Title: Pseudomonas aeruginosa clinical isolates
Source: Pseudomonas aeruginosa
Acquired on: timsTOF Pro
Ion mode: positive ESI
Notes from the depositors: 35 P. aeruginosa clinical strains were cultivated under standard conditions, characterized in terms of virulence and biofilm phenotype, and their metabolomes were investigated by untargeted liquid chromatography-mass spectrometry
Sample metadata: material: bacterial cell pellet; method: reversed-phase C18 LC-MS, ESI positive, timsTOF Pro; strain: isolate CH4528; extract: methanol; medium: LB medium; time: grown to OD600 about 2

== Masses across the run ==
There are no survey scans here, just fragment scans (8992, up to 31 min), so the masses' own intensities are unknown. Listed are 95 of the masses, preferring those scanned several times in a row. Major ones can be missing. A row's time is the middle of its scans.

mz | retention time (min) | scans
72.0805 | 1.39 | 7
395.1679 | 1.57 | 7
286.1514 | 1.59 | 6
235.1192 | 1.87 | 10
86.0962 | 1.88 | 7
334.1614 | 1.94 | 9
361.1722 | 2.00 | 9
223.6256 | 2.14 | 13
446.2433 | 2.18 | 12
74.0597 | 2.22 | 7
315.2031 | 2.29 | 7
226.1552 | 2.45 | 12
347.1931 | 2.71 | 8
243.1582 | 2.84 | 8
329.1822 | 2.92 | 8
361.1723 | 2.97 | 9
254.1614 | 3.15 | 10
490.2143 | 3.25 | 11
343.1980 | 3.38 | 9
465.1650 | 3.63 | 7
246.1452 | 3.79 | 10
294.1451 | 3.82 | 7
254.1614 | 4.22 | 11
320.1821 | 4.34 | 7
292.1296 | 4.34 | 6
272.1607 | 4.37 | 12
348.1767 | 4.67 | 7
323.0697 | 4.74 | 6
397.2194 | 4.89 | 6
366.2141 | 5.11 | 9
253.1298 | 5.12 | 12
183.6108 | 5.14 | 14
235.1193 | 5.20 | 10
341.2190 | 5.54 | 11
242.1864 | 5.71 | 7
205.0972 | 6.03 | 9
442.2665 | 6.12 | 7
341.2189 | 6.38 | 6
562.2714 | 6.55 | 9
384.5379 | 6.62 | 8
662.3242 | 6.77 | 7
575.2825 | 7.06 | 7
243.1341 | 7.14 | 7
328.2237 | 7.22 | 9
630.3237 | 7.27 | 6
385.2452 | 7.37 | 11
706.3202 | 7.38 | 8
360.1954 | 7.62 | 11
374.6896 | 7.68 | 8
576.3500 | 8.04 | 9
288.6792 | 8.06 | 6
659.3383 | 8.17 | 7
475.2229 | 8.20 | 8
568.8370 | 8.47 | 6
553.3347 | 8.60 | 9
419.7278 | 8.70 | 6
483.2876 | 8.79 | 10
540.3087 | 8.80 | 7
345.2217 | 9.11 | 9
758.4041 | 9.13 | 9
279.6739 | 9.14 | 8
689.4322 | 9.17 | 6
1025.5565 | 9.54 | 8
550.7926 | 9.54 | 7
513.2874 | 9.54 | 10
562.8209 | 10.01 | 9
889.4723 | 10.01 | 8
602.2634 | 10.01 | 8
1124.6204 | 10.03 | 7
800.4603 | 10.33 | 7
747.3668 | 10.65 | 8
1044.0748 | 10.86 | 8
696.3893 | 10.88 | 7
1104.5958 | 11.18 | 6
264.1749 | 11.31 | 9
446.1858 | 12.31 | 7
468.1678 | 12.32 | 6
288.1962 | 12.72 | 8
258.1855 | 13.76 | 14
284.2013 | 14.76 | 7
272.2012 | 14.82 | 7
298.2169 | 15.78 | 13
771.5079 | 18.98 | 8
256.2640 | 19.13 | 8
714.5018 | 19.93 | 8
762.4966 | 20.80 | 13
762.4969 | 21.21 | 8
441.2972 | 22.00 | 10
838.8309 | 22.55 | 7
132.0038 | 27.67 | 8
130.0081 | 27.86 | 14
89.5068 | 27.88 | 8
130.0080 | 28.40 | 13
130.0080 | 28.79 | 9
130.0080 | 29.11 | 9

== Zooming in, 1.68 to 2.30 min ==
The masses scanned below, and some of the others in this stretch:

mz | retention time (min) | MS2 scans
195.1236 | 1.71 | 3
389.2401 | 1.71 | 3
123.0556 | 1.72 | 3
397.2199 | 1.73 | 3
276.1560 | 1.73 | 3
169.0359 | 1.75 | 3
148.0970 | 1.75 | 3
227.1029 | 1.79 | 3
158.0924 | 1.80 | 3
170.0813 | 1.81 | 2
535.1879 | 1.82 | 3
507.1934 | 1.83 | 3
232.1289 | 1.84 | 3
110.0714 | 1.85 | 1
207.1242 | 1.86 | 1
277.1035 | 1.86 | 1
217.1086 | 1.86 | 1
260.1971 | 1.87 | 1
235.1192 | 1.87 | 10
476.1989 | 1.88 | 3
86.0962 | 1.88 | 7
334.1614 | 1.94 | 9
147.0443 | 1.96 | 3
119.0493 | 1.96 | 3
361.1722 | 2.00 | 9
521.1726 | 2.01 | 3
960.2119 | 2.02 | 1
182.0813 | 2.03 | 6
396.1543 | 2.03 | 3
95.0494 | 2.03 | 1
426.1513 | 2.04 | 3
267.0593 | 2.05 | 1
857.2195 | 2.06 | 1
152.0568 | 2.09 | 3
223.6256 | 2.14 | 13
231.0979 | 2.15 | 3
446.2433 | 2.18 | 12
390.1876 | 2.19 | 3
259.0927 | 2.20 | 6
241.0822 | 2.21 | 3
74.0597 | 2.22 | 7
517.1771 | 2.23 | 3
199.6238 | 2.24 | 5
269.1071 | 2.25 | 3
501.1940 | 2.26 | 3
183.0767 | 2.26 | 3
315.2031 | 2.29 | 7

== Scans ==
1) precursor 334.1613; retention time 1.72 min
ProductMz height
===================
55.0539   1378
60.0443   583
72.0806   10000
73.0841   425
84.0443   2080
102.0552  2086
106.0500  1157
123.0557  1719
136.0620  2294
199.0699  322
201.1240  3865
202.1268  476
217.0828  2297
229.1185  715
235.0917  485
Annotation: [M+H]+ of C13H23N3O7; probably Val-Glu-Ser, CC(C)C(N)C(=O)NC(CCC(=O)O)C(=O)NC(CO)C(=O)O or a near isomer. Confidence 0.73.
Peak formulas, by exact mass: m/z 229.1185 C10H17N2O4+; m/z 217.0828 C8H13N2O5+; m/z 201.1240 C9H17N2O3+; m/z 123.0557 C6H7N2O+; m/z 106.0500 C3H8NO3+; m/z 102.0552 C4H8NO2+; m/z 84.0443 C4H6NO+; m/z 72.0806 C4H10N+; m/z 60.0443 C2H6NO+; m/z 55.0539 C4H7+

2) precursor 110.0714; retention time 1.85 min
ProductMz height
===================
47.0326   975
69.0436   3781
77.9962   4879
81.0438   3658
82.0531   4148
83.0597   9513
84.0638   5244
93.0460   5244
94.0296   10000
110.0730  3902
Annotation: Best ion formula, uncertain: C5H8N3+. Possibly formed in the source.

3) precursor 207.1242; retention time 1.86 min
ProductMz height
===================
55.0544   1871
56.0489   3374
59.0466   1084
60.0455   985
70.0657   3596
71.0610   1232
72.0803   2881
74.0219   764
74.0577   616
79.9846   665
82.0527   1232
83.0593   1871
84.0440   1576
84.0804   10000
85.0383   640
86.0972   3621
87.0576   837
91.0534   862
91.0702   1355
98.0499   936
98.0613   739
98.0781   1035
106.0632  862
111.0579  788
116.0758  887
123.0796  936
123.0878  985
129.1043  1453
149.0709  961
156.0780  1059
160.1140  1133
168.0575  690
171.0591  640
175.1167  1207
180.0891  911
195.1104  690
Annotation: Tentative formulas, best first: C10H15N4O+ 0.46. Fragments with one fitting formula: 86.0972 C5H12N+, 84.0804 C5H10N+, 84.0440 C4H6NO+, 72.0803 C4H10N+, 71.0610 C3H7N2+, 70.0657 C4H8N+, 56.0489 C3H6N+, 55.0544 C4H7+.

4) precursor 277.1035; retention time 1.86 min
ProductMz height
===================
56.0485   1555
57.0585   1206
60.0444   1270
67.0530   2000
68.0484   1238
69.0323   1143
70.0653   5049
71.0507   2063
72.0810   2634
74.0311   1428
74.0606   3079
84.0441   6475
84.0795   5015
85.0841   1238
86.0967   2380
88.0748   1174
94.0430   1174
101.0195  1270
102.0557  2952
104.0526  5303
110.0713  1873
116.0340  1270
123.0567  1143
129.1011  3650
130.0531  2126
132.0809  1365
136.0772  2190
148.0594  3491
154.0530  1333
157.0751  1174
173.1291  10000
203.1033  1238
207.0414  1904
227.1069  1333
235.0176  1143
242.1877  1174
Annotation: Mass differences fit C2H2O3 to 203.1033. Fragments with one fitting formula: 173.1291 C8H17N2O2+, 116.0340 C4H6NO3+, 110.0713 C5H8N3+, 102.0557 C4H8NO2+, 86.0967 C5H12N+, 84.0441 C4H6NO+, 74.0606 C3H8NO+, 72.0810 C4H10N+, 70.0653 C4H8N+, 60.0444 C2H6NO+.

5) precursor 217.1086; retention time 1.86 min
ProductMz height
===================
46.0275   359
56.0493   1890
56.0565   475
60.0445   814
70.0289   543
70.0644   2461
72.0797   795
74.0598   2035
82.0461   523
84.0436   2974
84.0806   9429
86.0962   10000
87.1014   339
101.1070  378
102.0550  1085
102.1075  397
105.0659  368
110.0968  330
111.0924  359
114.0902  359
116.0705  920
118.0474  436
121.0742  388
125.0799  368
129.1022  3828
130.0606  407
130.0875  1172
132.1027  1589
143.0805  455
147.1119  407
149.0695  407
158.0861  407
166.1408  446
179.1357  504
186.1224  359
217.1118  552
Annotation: Best ion formula, uncertain: C11H13N4O+. This ion alone may not settle the call. Confidence 0.86.
Peak formulas, by exact mass: m/z 84.0806 C5H10N+; m/z 84.0436 C4H6NO+; m/z 74.0598 C3H8NO+; m/z 70.0644 C4H8N+; m/z 70.0289 C3H4NO+; m/z 60.0445 C2H6NO+; m/z 56.0493 C3H6N+

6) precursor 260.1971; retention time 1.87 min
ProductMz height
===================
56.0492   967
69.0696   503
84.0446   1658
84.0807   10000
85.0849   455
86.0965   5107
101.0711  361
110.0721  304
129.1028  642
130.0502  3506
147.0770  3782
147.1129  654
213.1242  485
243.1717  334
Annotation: Ion formula C12H26N3O3+; adduct and structure open. Confidence 1.00.
Peak formulas, by exact mass: m/z 147.1129 C6H15N2O2+; m/z 147.0770 C5H11N2O3+; m/z 130.0502 C5H8NO3+; m/z 129.1028 C6H13N2O+; m/z 86.0965 C5H12N+; m/z 84.0807 C5H10N+; m/z 84.0446 C4H6NO+; m/z 69.0696 C5H9+; m/z 56.0492 C3H6N+

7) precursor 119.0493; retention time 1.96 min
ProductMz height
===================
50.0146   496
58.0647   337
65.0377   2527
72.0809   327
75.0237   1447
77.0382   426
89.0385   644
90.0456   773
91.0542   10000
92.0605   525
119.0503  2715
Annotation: Ion formula C8H7O+; adduct and structure open. Confidence 1.00.
Peak formulas, by exact mass: m/z 119.0503 C8H7O+ precursor; m/z 91.0542 C7H7+; m/z 89.0385 C7H5+; m/z 77.0382 C6H5+; m/z 65.0377 C5H5+

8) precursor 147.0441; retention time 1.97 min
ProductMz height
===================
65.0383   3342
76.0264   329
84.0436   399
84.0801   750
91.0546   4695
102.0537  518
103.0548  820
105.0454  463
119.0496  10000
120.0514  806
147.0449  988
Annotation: Ion formula C9H7O2+; adduct and structure open. Possibly formed in the source. Confidence 1.00.
Peak formulas, by exact mass: m/z 147.0449 C9H7O2+ precursor; m/z 119.0496 C8H7O+; m/z 103.0548 C8H7+; m/z 91.0546 C7H7+; m/z 65.0383 C5H5+

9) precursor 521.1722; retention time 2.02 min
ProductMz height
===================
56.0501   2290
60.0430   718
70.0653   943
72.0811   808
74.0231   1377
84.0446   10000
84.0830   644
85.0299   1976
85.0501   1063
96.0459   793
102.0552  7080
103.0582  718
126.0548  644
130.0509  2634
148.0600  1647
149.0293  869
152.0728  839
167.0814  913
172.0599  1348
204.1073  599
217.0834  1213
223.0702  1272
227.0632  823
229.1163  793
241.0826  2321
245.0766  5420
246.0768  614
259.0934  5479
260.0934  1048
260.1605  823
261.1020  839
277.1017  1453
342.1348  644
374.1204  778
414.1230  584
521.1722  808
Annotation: C19H29N4O13+; most likely C19H28N4O13 as [M+H]+. No structure assigned. Confidence 0.95. Likely class: Polypeptides.
Peak formulas, by exact mass: m/z 521.1722 C19H29N4O13+ precursor; m/z 374.1204 C14H20N3O9+; m/z 261.1020 C17H13N2O+; m/z 260.1605 C11H22N3O4+; m/z 259.0934 C10H15N2O6+; m/z 246.0768 C13H12NO4+; m/z 245.0766 C9H13N2O6+; m/z 241.0826 C10H13N2O5+; m/z 227.0632 C4H11N4O7+; m/z 172.0599 C7H10NO4+; m/z 167.0814 C8H11N2O2+; m/z 148.0600 C5H10NO4+; m/z 130.0509 C5H8NO3+; m/z 126.0548 C6H8NO2+; m/z 102.0552 C4H8NO2+; m/z 84.0446 C4H6NO+; m/z 74.0231 C2H4NO2+; m/z 72.0811 C4H10N+; m/z 70.0653 C4H8N+; m/z 56.0501 C3H6N+
Candidates for C19H28N4O13 [M+H]+, with the chance of each: NC(CC(=O)O)C(=O)NC(CCC(=O)O)C(=O)NC(CCC(=O)O)C(=O)NC(CCC(=O)O)C(=O)O (in silico) 7%; NC(CC(=O)NC(CCC(=O)O)C(=O)NC(CCC(=O)O)C(=O)NC(CCC(=O)O)C(=O)O)C(=O)O (in silico) 3%; something else 90%

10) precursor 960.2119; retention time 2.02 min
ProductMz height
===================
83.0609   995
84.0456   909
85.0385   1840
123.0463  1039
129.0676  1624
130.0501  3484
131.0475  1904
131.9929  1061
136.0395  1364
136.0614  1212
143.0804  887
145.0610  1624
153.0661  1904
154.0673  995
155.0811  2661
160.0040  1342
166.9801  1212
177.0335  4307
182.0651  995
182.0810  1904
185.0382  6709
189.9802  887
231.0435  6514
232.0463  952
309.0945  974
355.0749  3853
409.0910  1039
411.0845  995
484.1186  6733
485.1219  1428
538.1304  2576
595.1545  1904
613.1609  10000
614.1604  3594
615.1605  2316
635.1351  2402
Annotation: Fragments with one fitting formula: 153.0661 C7H9N2O2+, 145.0610 C5H9N2O3+, 130.0501 C5H8NO3+, 83.0609 C4H7N2+.

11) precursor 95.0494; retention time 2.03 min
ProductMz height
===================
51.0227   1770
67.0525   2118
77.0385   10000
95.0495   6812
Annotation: [M+H]+ of C6H6O, probably Phenol, Oc1ccccc1. Confidence 0.74.
Peak formulas, by exact mass: m/z 95.0495 C6H7O+ precursor; m/z 77.0385 C6H5+ phenyl; m/z 51.0227 C4H3+
Candidates for C6H6O [M+H]+, with the chance of each: Phenol, Oc1ccccc1 74%; something else 26%

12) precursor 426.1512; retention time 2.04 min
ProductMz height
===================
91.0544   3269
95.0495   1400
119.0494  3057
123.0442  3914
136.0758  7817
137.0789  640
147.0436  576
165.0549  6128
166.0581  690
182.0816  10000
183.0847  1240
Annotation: Tentative formulas, best first: C18H24N3O9+ 0.78. If right, neutral C18H23N3O9, [M+H]+. Assuming C18H24N3O9+: fragment formulas: 182.0816 C9H12NO3+, 165.0549 C9H9O3+, 147.0436 C9H7O2+, 136.0758 C8H10NO+, 123.0442 C7H7O2+, 119.0494 C8H7O+, 95.0495 C6H7O+, 91.0544 C7H7+.

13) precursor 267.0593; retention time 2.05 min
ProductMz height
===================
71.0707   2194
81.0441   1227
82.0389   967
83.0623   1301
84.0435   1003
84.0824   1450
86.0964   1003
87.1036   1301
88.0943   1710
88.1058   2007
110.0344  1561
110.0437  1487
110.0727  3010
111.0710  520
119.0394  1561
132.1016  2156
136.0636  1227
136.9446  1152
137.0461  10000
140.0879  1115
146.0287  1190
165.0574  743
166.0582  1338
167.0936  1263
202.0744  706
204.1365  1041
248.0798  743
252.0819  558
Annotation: Fragments with one fitting formula: 137.0461 C5H5N4O+.

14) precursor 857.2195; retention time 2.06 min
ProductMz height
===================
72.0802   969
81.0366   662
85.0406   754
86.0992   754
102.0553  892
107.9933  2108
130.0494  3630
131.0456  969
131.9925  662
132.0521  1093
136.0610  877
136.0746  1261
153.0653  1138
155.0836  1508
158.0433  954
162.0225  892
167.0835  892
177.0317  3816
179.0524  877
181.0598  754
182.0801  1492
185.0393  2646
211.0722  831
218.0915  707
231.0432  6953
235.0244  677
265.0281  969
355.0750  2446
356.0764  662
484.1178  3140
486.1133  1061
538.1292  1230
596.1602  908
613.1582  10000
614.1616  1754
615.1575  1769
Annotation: Fragments with one fitting formula: 130.0494 C5H8NO3+, 102.0553 C4H8NO2+.

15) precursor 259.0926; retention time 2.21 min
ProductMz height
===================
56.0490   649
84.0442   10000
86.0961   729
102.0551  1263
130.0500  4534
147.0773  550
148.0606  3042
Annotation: Ion formula C10H15N2O6+; adduct and structure open. Confidence 1.00.
Peak formulas, by exact mass: m/z 148.0606 C5H10NO4+; m/z 147.0773 C5H11N2O3+; m/z 130.0500 C5H8NO3+; m/z 102.0551 C4H8NO2+; m/z 86.0961 C5H12N+; m/z 84.0442 C4H6NO+; m/z 56.0490 C3H6N+

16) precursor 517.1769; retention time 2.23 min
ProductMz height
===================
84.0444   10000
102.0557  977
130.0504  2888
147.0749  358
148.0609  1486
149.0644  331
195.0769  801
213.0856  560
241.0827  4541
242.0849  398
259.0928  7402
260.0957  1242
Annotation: Ion formula C20H29N4O12+; adduct and structure open. Confidence 0.92.
Peak formulas, by exact mass: m/z 259.0928 C10H15N2O6+; m/z 241.0827 C10H13N2O5+; m/z 195.0769 C9H11N2O3+; m/z 148.0609 C5H10NO4+; m/z 130.0504 C5H8NO3+; m/z 102.0557 C4H8NO2+; m/z 84.0444 C4H6NO+

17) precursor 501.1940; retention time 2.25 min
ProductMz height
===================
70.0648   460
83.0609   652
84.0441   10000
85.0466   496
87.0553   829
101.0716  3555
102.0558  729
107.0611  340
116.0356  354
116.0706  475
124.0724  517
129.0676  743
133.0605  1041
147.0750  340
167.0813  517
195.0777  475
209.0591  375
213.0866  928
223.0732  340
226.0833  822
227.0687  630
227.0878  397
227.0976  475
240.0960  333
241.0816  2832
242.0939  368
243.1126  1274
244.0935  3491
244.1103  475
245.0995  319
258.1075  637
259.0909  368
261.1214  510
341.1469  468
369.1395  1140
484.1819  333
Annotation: C19H29N6O10+; most likely C19H28N6O10 as [M+H]+. No structure assigned. Confidence 0.97. Likely class: Polypeptides.
Peak formulas, by exact mass: m/z 369.1395 C15H21N4O7+; m/z 341.1469 C14H21N4O6+; m/z 244.0935 C9H14N3O5+; m/z 243.1126 C14H15N2O2+; m/z 241.0816 C10H13N2O5+; m/z 227.0687 C10H7N6O+; m/z 226.0833 C9H12N3O4+; m/z 213.0866 C9H13N2O4+; m/z 195.0777 C9H11N2O3+; m/z 167.0813 C8H11N2O2+; m/z 133.0605 C4H9N2O3+; m/z 116.0706 C5H10NO2+; m/z 102.0558 C4H8NO2+; m/z 101.0716 C4H9N2O+; m/z 87.0553 C3H7N2O+; m/z 84.0441 C4H6NO+; m/z 83.0609 C4H7N2+; m/z 70.0648 C4H8N+
Candidates for C19H28N6O10 [M+H]+, with the chance of each: NC(=O)CCC(NC(=O)C(CCC(=O)O)NC(=O)C1CCC(=O)N1)C(=O)NC(CC(N)=O)C(=O)O (in silico) 22%; something else 78%

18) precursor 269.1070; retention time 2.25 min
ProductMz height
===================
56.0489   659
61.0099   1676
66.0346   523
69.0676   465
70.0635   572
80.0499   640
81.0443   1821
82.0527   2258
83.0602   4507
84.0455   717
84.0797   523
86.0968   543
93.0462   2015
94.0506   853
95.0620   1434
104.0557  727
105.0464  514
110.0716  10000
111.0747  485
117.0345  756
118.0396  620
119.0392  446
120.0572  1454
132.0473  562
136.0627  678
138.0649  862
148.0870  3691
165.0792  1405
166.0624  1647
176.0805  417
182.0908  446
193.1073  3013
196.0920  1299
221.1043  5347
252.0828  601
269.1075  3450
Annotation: C11H17N4O2S+; most likely C11H16N4O2S as [M+H]+. No structure assigned. Confidence 0.93.
Peak formulas, by exact mass: m/z 269.1075 C11H17N4O2S+ precursor; m/z 221.1043 C10H13N4O2+; m/z 165.0792 C9H11NO2+•; m/z 148.0870 C8H10N3+; m/z 132.0473 C5H10NOS+; m/z 120.0572 C8H8O+•; m/z 118.0396 C6H4N3+; m/z 117.0345 C8H5O+; m/z 110.0716 C5H8N3+; m/z 86.0968 C5H12N+; m/z 83.0602 C4H7N2+; m/z 81.0443 C4H5N2+; m/z 80.0499 C5H6N+; m/z 66.0346 C4H4N+; m/z 61.0099 C2H5S+; m/z 56.0489 C3H6N+
Candidates for C11H16N4O2S [M+H]+, with the chance of each: CSCCC1NC(=O)C(Cc2cnc[nH]2)NC1=O (in silico) 17%; something else 83%

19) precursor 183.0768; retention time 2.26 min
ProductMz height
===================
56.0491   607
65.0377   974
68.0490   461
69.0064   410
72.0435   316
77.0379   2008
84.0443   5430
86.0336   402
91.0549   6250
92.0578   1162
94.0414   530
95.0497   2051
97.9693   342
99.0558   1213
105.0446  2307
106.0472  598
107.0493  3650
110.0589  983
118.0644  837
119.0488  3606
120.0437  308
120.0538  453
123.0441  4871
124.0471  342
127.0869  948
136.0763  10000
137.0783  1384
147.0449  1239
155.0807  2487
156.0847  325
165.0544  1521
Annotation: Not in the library, but it fragments like Tyrosine (NC(Cc1ccc(O)cc1)C(=O)O) offset by +0.9952 = +N -CH. That gives C8H10N2O3 ([M+H]+). The formula is firmer than the structure.
Peak formulas, by exact mass: m/z 123.0441 C7H7O2+; m/z 120.0437 C7H6NO+; m/z 107.0493 C7H7O+; m/z 105.0446 C6H5N2+; m/z 95.0497 C6H7O+; m/z 91.0549 C7H7+; m/z 77.0379 C6H5+; m/z 68.0490 C4H6N+; m/z 65.0377 C5H5+

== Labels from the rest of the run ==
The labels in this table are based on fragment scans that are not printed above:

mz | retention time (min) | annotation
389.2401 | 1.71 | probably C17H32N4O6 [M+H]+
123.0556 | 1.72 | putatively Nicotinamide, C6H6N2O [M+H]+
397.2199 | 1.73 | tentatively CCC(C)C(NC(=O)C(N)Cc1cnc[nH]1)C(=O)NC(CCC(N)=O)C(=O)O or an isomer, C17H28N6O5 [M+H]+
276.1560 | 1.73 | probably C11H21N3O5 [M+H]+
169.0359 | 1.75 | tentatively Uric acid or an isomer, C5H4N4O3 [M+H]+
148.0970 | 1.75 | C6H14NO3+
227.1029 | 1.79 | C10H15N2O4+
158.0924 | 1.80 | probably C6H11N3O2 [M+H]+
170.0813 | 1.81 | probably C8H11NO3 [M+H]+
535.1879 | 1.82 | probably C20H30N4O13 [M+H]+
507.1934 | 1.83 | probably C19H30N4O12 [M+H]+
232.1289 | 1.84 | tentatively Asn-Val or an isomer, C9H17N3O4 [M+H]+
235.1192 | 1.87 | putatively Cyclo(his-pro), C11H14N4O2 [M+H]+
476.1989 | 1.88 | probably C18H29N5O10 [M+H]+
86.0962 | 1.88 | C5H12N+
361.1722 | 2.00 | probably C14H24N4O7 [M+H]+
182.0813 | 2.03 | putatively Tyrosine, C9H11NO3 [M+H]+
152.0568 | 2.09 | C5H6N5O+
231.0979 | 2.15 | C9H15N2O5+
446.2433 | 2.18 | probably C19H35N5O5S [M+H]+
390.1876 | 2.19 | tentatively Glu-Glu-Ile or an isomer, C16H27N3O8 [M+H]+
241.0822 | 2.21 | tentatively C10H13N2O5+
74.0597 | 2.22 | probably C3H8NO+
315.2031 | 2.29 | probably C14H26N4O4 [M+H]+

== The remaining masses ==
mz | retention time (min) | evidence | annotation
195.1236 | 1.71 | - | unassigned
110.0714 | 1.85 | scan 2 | tentatively C5H8N3+
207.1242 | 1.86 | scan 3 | unassigned
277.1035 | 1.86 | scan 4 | unassigned
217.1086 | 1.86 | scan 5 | tentatively C11H13N4O+
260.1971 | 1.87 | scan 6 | C12H26N3O3+
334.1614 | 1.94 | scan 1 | likely Val-Glu-Ser or an isomer, C13H23N3O7 [M+H]+
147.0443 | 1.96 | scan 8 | C9H7O2+
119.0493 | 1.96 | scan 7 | C8H7O+
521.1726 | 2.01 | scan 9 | probably C19H28N4O13 [M+H]+
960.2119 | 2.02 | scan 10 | unassigned
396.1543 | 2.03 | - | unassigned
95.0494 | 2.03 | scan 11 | likely Phenol, C6H6O [M+H]+
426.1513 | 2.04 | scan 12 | unassigned
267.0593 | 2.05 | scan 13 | unassigned
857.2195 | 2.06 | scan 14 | unassigned
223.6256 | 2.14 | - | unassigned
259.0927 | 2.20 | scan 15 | C10H15N2O6+
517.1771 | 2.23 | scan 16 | C20H29N4O12+
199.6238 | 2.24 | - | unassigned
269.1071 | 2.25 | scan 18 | probably C11H16N4O2S [M+H]+
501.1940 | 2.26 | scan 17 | probably C19H28N6O10 [M+H]+
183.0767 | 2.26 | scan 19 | probably C8H10N2O3 [M+H]+